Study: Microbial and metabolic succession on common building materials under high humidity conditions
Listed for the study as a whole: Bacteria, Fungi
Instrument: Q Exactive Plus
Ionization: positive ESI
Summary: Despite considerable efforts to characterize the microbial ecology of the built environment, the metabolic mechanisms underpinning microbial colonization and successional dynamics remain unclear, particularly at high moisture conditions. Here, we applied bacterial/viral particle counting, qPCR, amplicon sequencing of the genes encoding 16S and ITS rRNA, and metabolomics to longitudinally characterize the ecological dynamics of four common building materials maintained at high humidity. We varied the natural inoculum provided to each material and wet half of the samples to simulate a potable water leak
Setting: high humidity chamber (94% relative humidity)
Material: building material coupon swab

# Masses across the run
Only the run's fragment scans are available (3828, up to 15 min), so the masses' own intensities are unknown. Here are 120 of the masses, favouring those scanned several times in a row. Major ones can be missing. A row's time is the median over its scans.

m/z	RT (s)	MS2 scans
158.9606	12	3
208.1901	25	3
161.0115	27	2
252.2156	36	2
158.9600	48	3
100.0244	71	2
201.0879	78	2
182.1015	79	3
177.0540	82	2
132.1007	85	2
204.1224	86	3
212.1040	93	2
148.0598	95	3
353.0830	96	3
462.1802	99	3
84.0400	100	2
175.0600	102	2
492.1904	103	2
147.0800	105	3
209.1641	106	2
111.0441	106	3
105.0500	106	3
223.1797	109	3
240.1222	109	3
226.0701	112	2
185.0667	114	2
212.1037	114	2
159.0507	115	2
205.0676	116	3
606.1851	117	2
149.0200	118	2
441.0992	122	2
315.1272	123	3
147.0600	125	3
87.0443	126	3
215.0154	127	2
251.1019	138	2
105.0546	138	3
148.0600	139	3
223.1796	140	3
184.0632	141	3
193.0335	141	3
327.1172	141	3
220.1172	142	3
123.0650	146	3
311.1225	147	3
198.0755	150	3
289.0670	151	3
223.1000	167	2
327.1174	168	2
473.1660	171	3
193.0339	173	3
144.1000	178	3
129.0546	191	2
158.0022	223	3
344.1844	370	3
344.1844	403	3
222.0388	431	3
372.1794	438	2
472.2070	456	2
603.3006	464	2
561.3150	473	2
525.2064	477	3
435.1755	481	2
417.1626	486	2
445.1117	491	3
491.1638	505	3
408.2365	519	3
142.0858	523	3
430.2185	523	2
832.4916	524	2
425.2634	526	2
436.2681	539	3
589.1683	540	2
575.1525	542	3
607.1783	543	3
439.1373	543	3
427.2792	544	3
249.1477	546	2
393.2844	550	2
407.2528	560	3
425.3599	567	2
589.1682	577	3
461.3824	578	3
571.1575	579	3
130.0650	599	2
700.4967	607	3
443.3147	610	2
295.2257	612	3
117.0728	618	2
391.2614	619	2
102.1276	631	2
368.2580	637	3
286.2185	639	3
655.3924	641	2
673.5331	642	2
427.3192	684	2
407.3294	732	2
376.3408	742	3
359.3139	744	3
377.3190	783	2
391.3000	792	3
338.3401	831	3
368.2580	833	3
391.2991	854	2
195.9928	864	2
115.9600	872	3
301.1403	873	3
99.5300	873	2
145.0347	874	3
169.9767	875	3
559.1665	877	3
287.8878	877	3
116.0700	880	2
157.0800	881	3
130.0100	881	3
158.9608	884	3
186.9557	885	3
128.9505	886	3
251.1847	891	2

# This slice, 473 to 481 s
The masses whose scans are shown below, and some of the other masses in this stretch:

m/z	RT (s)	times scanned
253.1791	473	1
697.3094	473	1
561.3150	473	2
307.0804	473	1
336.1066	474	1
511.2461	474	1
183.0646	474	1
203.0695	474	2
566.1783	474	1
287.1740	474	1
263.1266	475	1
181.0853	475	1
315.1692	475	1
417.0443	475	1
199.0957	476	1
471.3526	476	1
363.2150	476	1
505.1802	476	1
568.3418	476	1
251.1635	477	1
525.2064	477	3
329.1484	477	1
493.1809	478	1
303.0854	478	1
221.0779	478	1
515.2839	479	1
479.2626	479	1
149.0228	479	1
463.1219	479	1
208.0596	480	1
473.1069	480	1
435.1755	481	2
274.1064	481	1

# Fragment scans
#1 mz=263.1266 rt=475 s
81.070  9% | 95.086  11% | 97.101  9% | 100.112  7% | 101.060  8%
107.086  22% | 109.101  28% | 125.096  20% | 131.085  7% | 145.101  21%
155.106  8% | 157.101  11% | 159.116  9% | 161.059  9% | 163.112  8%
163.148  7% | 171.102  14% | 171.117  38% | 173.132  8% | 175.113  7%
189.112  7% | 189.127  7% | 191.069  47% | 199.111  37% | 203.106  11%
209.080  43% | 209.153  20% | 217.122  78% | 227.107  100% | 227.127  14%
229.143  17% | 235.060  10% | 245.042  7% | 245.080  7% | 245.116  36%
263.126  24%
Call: Ion formula C15H19O4+; adduct and structure open.
Peak assignments: 81.070 = C6H9+ | 95.086 = C7H11+ | 97.101 = C7H13+ | 101.060 = C5H9O2+ | 107.086 = C8H11+ | 109.101 = C8H13+ | 125.096 = C8H13O+ | 131.085 = C10H11+ | 145.101 = C11H13+ | 155.106 = C9H15O2+ | 157.101 = C12H13+ | 159.116 = C12H15+ | 161.059 = C10H9O2+ | 163.112 = C11H15O+ | 163.148 = C12H19+ (loss of C3O4) | 171.102 = C9H15O3+ (loss of C6H4O) | 171.117 = C13H15+ (loss of C2H4O4) | 173.132 = C13H17+ (loss of C2H2O4) | 189.127 = C13H17O+ (loss of C2H2O3) | 191.069 = C11H11O3+ (loss of C4H8O) | 199.111 = C14H15O+ (loss of CH2O2 + H2O) | 203.106 = C13H15O2+ (loss of C2H4O2) | 209.080 = C11H13O4+ (loss of C4H6) | 217.122 = C14H17O2+ (loss of CH2O2) | 227.107 = C15H15O2+ (loss of 2 H2O) | 245.116 = C15H17O3+ (loss of H2O) | 263.126 = C15H19O4+ precursor

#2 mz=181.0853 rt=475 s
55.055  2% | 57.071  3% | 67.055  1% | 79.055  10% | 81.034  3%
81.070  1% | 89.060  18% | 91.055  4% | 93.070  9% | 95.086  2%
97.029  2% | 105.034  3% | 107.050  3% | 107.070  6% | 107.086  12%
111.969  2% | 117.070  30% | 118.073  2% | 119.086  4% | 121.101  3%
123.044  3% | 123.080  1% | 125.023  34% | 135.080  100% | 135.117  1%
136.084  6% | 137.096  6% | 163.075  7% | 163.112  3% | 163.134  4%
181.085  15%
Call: Ion formula C10H13O3+; adduct and structure open.
Peak assignments: 79.055 = C6H7+ | 89.060 = C4H9O2+ (loss of C6H4O) | 93.070 = C7H9+ (loss of C3H4O3) | 107.086 = C8H11+ (loss of C2H2O3) | 117.070 = C9H9+ (loss of CH2O2 + H2O) | 125.023 = C6H5O3+ (loss of C4H8) | 135.080 = C9H11O+ (loss of CH2O2) | 137.096 = C9H13O+ (loss of CO2) | 163.075 = C10H11O2+ (loss of H2O) | 181.085 = C10H13O3+ precursor

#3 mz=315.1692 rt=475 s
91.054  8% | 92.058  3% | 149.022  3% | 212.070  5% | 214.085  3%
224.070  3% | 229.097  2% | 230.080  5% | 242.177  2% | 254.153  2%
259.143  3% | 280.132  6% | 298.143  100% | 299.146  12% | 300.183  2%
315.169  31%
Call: Ion formula C18H23N2O3+; adduct and structure open.
Peak assignments: 91.054 = C7H7+ | 212.070 = C13H10NO2+ | 230.080 = C13H12NO3+ (loss of C5H11N) | 280.132 = C18H18NO2+ (loss of H2O + NH3) | 298.143 = C18H20NO3+ (loss of NH3) | 315.169 = C18H23N2O3+ precursor

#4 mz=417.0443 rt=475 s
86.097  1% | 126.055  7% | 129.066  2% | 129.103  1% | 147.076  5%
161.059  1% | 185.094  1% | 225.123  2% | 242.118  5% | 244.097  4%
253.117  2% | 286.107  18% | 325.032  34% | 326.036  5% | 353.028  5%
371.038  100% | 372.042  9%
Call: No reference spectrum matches. Ranked ion formulas (unconfirmed): C19H18BrN2O4+ 0.18; C17H19Cl2N2O4S+ 0.13. Low-mass fragments fit 147.076 C5H11N2O3+, 126.055 C6H8NO2+.

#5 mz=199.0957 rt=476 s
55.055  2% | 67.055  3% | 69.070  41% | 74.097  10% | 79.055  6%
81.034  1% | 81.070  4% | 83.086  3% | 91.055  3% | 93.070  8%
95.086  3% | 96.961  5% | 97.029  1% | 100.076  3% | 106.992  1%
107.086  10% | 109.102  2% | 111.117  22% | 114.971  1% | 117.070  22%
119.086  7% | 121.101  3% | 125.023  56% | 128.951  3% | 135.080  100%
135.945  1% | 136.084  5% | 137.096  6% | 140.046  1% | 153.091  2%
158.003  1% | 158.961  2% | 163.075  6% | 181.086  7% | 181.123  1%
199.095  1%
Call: C10H15O4+; most likely C10H14O4 as [M+H]+. No structure assigned.
Peak assignments: 69.070 = C5H9+ | 79.055 = C6H7+ | 81.070 = C6H9+ | 93.070 = C7H9+ | 107.086 = C8H11+ (loss of C2H4O4) | 111.117 = C8H15+ (loss of C2O4) | 117.070 = C9H9+ | 119.086 = C9H11+ (loss of CH4O4) | 125.023 = C6H5O3+ (loss of C4H10O) | 135.080 = C9H11O+ (loss of CH2O2 + H2O) | 137.096 = C9H13O+ (loss of CH2O3) | 163.075 = C10H11O2+ (loss of 2 H2O) | 181.086 = C10H13O3+ (loss of H2O) | 199.095 = C10H15O4+ precursor

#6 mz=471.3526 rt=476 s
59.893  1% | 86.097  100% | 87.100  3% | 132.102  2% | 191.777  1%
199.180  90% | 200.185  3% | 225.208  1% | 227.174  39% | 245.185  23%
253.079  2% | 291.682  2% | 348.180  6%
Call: C24H47N4O5+; most likely C24H46N4O5 as [M+H]+. No structure assigned.
Peak assignments: 86.097 = C5H12N+ | 199.180 = C11H23N2O+ | 227.174 = C12H23N2O2+ | 245.185 = C12H25N2O3+

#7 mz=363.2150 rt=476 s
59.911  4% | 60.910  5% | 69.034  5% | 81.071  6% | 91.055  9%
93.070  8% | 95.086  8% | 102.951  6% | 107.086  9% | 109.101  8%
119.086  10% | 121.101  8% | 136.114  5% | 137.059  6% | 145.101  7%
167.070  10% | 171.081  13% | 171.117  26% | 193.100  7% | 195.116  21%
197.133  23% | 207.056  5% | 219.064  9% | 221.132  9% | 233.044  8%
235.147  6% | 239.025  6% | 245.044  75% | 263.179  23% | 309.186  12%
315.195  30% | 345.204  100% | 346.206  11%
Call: Ion formula C21H31O5+; adduct and structure open.

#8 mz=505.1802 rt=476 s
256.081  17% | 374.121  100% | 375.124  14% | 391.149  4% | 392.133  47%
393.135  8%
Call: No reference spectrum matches. Ranked ion formulas (unconfirmed): C25H33N2O5S2+ 0.12.

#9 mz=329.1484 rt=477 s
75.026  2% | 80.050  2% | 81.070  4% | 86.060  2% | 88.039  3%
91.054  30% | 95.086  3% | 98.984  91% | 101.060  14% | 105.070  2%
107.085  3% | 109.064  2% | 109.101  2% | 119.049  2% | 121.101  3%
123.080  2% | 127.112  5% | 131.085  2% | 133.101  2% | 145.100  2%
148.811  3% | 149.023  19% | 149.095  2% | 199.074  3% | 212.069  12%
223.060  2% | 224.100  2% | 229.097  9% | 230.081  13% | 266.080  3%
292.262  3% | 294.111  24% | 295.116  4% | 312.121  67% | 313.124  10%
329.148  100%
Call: Ion formula probably C18H21N2O4+.
Peak assignments: 81.070 = C6H9+ | 91.054 = C7H7+ | 101.060 = C5H9O2+ | 127.112 = C8H15O+ | 149.023 = C8H5O3+ | 229.097 = C13H13N2O2+ | 230.081 = C13H12NO3+ (loss of C5H9NO) | 312.121 = C18H18NO4+ (loss of NH3) | 329.148 = C18H21N2O4+ precursor

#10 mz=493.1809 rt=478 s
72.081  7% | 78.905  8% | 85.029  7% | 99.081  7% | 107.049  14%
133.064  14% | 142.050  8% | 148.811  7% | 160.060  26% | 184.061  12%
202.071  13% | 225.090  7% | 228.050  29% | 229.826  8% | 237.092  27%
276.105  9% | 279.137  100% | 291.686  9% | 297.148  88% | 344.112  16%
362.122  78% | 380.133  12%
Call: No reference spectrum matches. Ranked ion formulas (unconfirmed): C23H29N2O10+ 0.13. Low-mass fragments fit 142.050 C6H8NO3+, 107.049 C7H7O+, 99.081 C6H11O+, 85.029 C4H5O2+, 72.081 C4H10N+.

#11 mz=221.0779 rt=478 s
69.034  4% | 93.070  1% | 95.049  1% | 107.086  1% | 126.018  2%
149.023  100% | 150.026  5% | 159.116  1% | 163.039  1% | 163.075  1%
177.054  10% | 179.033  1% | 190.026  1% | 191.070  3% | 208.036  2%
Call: Appears at about the same time as scan 5, and the two masses fit one molecule, C10H14O4, as [M+H]+ there and [M+Na]+ here. The ion is then C10H14NaO4+.

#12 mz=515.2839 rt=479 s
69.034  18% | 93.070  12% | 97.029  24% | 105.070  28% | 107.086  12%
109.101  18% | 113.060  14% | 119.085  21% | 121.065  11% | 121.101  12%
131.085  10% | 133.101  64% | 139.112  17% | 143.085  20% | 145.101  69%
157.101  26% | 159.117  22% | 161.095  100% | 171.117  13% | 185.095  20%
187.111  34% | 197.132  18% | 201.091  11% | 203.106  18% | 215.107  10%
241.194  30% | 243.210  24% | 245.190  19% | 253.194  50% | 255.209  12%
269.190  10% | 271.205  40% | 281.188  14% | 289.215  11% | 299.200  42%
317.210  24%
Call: Ion formula probably C26H43O10+.
Peak assignments: 69.034 = C4H5O+ | 93.070 = C7H9+ | 97.029 = C5H5O2+ | 105.070 = C8H9+ | 107.086 = C8H11+ | 109.101 = C8H13+ | 113.060 = C6H9O2+ | 119.085 = C9H11+ | 121.065 = C8H9O+ | 121.101 = C9H13+ | 131.085 = C10H11+ | 133.101 = C10H13+ | 139.112 = C9H15O+ | 143.085 = C11H11+ | 145.101 = C11H13+ | 157.101 = C12H13+ | 159.117 = C12H15+ | 161.095 = C11H13O+ | 171.117 = C13H15+ | 185.095 = C13H13O+ | 187.111 = C13H15O+ | 197.132 = C15H17+ | 201.091 = C13H13O2+ | 203.106 = C13H15O2+ | 215.107 = C14H15O2+ | 241.194 = C18H25+ | 243.210 = C18H27+ | 245.190 = C17H25O+ | 253.194 = C19H25+ | 269.190 = C19H25O+ | 271.205 = C19H27O+ | 289.215 = C19H29O2+ | 317.210 = C20H29O3+

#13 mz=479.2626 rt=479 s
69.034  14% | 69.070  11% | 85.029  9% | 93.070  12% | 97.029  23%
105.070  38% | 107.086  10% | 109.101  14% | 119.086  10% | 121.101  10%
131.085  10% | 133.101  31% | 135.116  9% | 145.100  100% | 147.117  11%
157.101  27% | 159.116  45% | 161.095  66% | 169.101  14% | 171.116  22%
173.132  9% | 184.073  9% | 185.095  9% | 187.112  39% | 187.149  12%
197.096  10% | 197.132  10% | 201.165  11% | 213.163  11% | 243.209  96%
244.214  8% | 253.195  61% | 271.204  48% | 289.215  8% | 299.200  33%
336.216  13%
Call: Ion formula probably C26H39O8+.
Peak assignments: 69.034 = C4H5O+ | 69.070 = C5H9+ | 85.029 = C4H5O2+ | 93.070 = C7H9+ | 97.029 = C5H5O2+ | 105.070 = C8H9+ | 107.086 = C8H11+ | 109.101 = C8H13+ | 119.086 = C9H11+ | 121.101 = C9H13+ | 131.085 = C10H11+ | 133.101 = C10H13+ | 135.116 = C10H15+ | 145.100 = C11H13+ | 147.117 = C11H15+ | 157.101 = C12H13+ | 159.116 = C12H15+ | 161.095 = C11H13O+ | 169.101 = C13H13+ | 171.116 = C13H15+ | 173.132 = C13H17+ | 185.095 = C13H13O+ | 187.112 = C13H15O+ | 187.149 = C14H19+ | 197.096 = C14H13O+ | 197.132 = C15H17+ | 201.165 = C15H21+ | 213.163 = C16H21+ | 243.209 = C18H27+ | 253.195 = C19H25+ | 289.215 = C19H29O2+ | 299.200 = C20H27O2+

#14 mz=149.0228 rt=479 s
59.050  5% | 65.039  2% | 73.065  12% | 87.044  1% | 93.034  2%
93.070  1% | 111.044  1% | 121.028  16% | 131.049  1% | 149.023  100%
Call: Ion formula C8H5O3+; adduct and structure open.
Peak assignments: 65.039 = C5H5+ (loss of C3O3) | 93.034 = C6H5O+ (loss of C2O2) | 121.028 = C7H5O2+ (loss of CO) | 149.023 = C8H5O3+ precursor

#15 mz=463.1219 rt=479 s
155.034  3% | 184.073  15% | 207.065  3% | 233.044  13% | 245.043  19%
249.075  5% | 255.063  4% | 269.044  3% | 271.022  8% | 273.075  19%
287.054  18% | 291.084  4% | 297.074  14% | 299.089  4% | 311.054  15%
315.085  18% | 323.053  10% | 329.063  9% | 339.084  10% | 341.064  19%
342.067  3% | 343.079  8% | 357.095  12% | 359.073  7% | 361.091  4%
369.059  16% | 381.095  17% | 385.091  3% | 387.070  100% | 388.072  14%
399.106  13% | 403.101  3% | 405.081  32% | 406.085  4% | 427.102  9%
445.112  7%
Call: Ion formula C22H23O11+; adduct and structure open.
Peak assignments: 233.044 = C12H9O5+ | 245.043 = C13H9O5+ | 249.075 = C13H13O5+ | 273.075 = C15H13O5+ | 287.054 = C15H11O6+ | 297.074 = C17H13O5+ | 311.054 = C17H11O6+ | 315.085 = C17H15O6+ | 339.084 = C19H15O6+ | 341.064 = C18H13O7+ | 343.079 = C18H15O7+ | 357.095 = C19H17O7+ | 361.091 = C18H17O8+ | 369.059 = C19H13O8+ | 381.095 = C21H17O7+ | 387.070 = C19H15O9+ (loss of C3H8O2) | 399.106 = C21H19O8+ (loss of CH2O2 + H2O) | 405.081 = C19H17O10+ (loss of C3H6O) | 427.102 = C22H19O9+ (loss of 2 H2O) | 445.112 = C22H21O10+ (loss of H2O)

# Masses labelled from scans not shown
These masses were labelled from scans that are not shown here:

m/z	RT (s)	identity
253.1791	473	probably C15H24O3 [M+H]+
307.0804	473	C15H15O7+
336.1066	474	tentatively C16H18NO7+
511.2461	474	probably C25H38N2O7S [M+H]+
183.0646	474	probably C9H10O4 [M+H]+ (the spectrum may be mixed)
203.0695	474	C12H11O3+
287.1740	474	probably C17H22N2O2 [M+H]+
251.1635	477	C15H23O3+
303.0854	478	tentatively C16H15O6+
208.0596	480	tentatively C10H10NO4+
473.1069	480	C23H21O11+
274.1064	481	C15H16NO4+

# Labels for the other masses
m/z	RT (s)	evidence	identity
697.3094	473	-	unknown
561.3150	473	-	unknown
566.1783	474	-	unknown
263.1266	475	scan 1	C15H19O4+
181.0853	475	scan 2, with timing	probably [M+H-H2O]+ of the molecule that gives 199.0957 (C10H14O4)
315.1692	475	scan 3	C18H23N2O3+
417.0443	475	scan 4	unknown
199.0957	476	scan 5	probably C10H14O4 [M+H]+
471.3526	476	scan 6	probably C24H46N4O5 [M+H]+
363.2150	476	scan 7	probably C21H31O5+
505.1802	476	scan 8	unknown
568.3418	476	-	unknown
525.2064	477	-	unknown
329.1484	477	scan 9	tentatively C18H21N2O4+
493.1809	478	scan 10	unknown
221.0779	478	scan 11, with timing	probably [M+Na]+ of the molecule that gives 199.0957 (C10H14O4)
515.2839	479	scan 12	tentatively C26H43O10+
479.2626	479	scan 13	tentatively C26H39O8+
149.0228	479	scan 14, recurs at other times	C8H5O3+ (perhaps background, or a peak's tail)
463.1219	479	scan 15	C22H23O11+
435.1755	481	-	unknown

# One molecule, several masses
- At 476 s, 3 masses probably come from one molecule, C10H14O4: 199.0957 [M+H]+, 221.0779 [M+Na]+ and 181.0853 [M+H-H2O]+.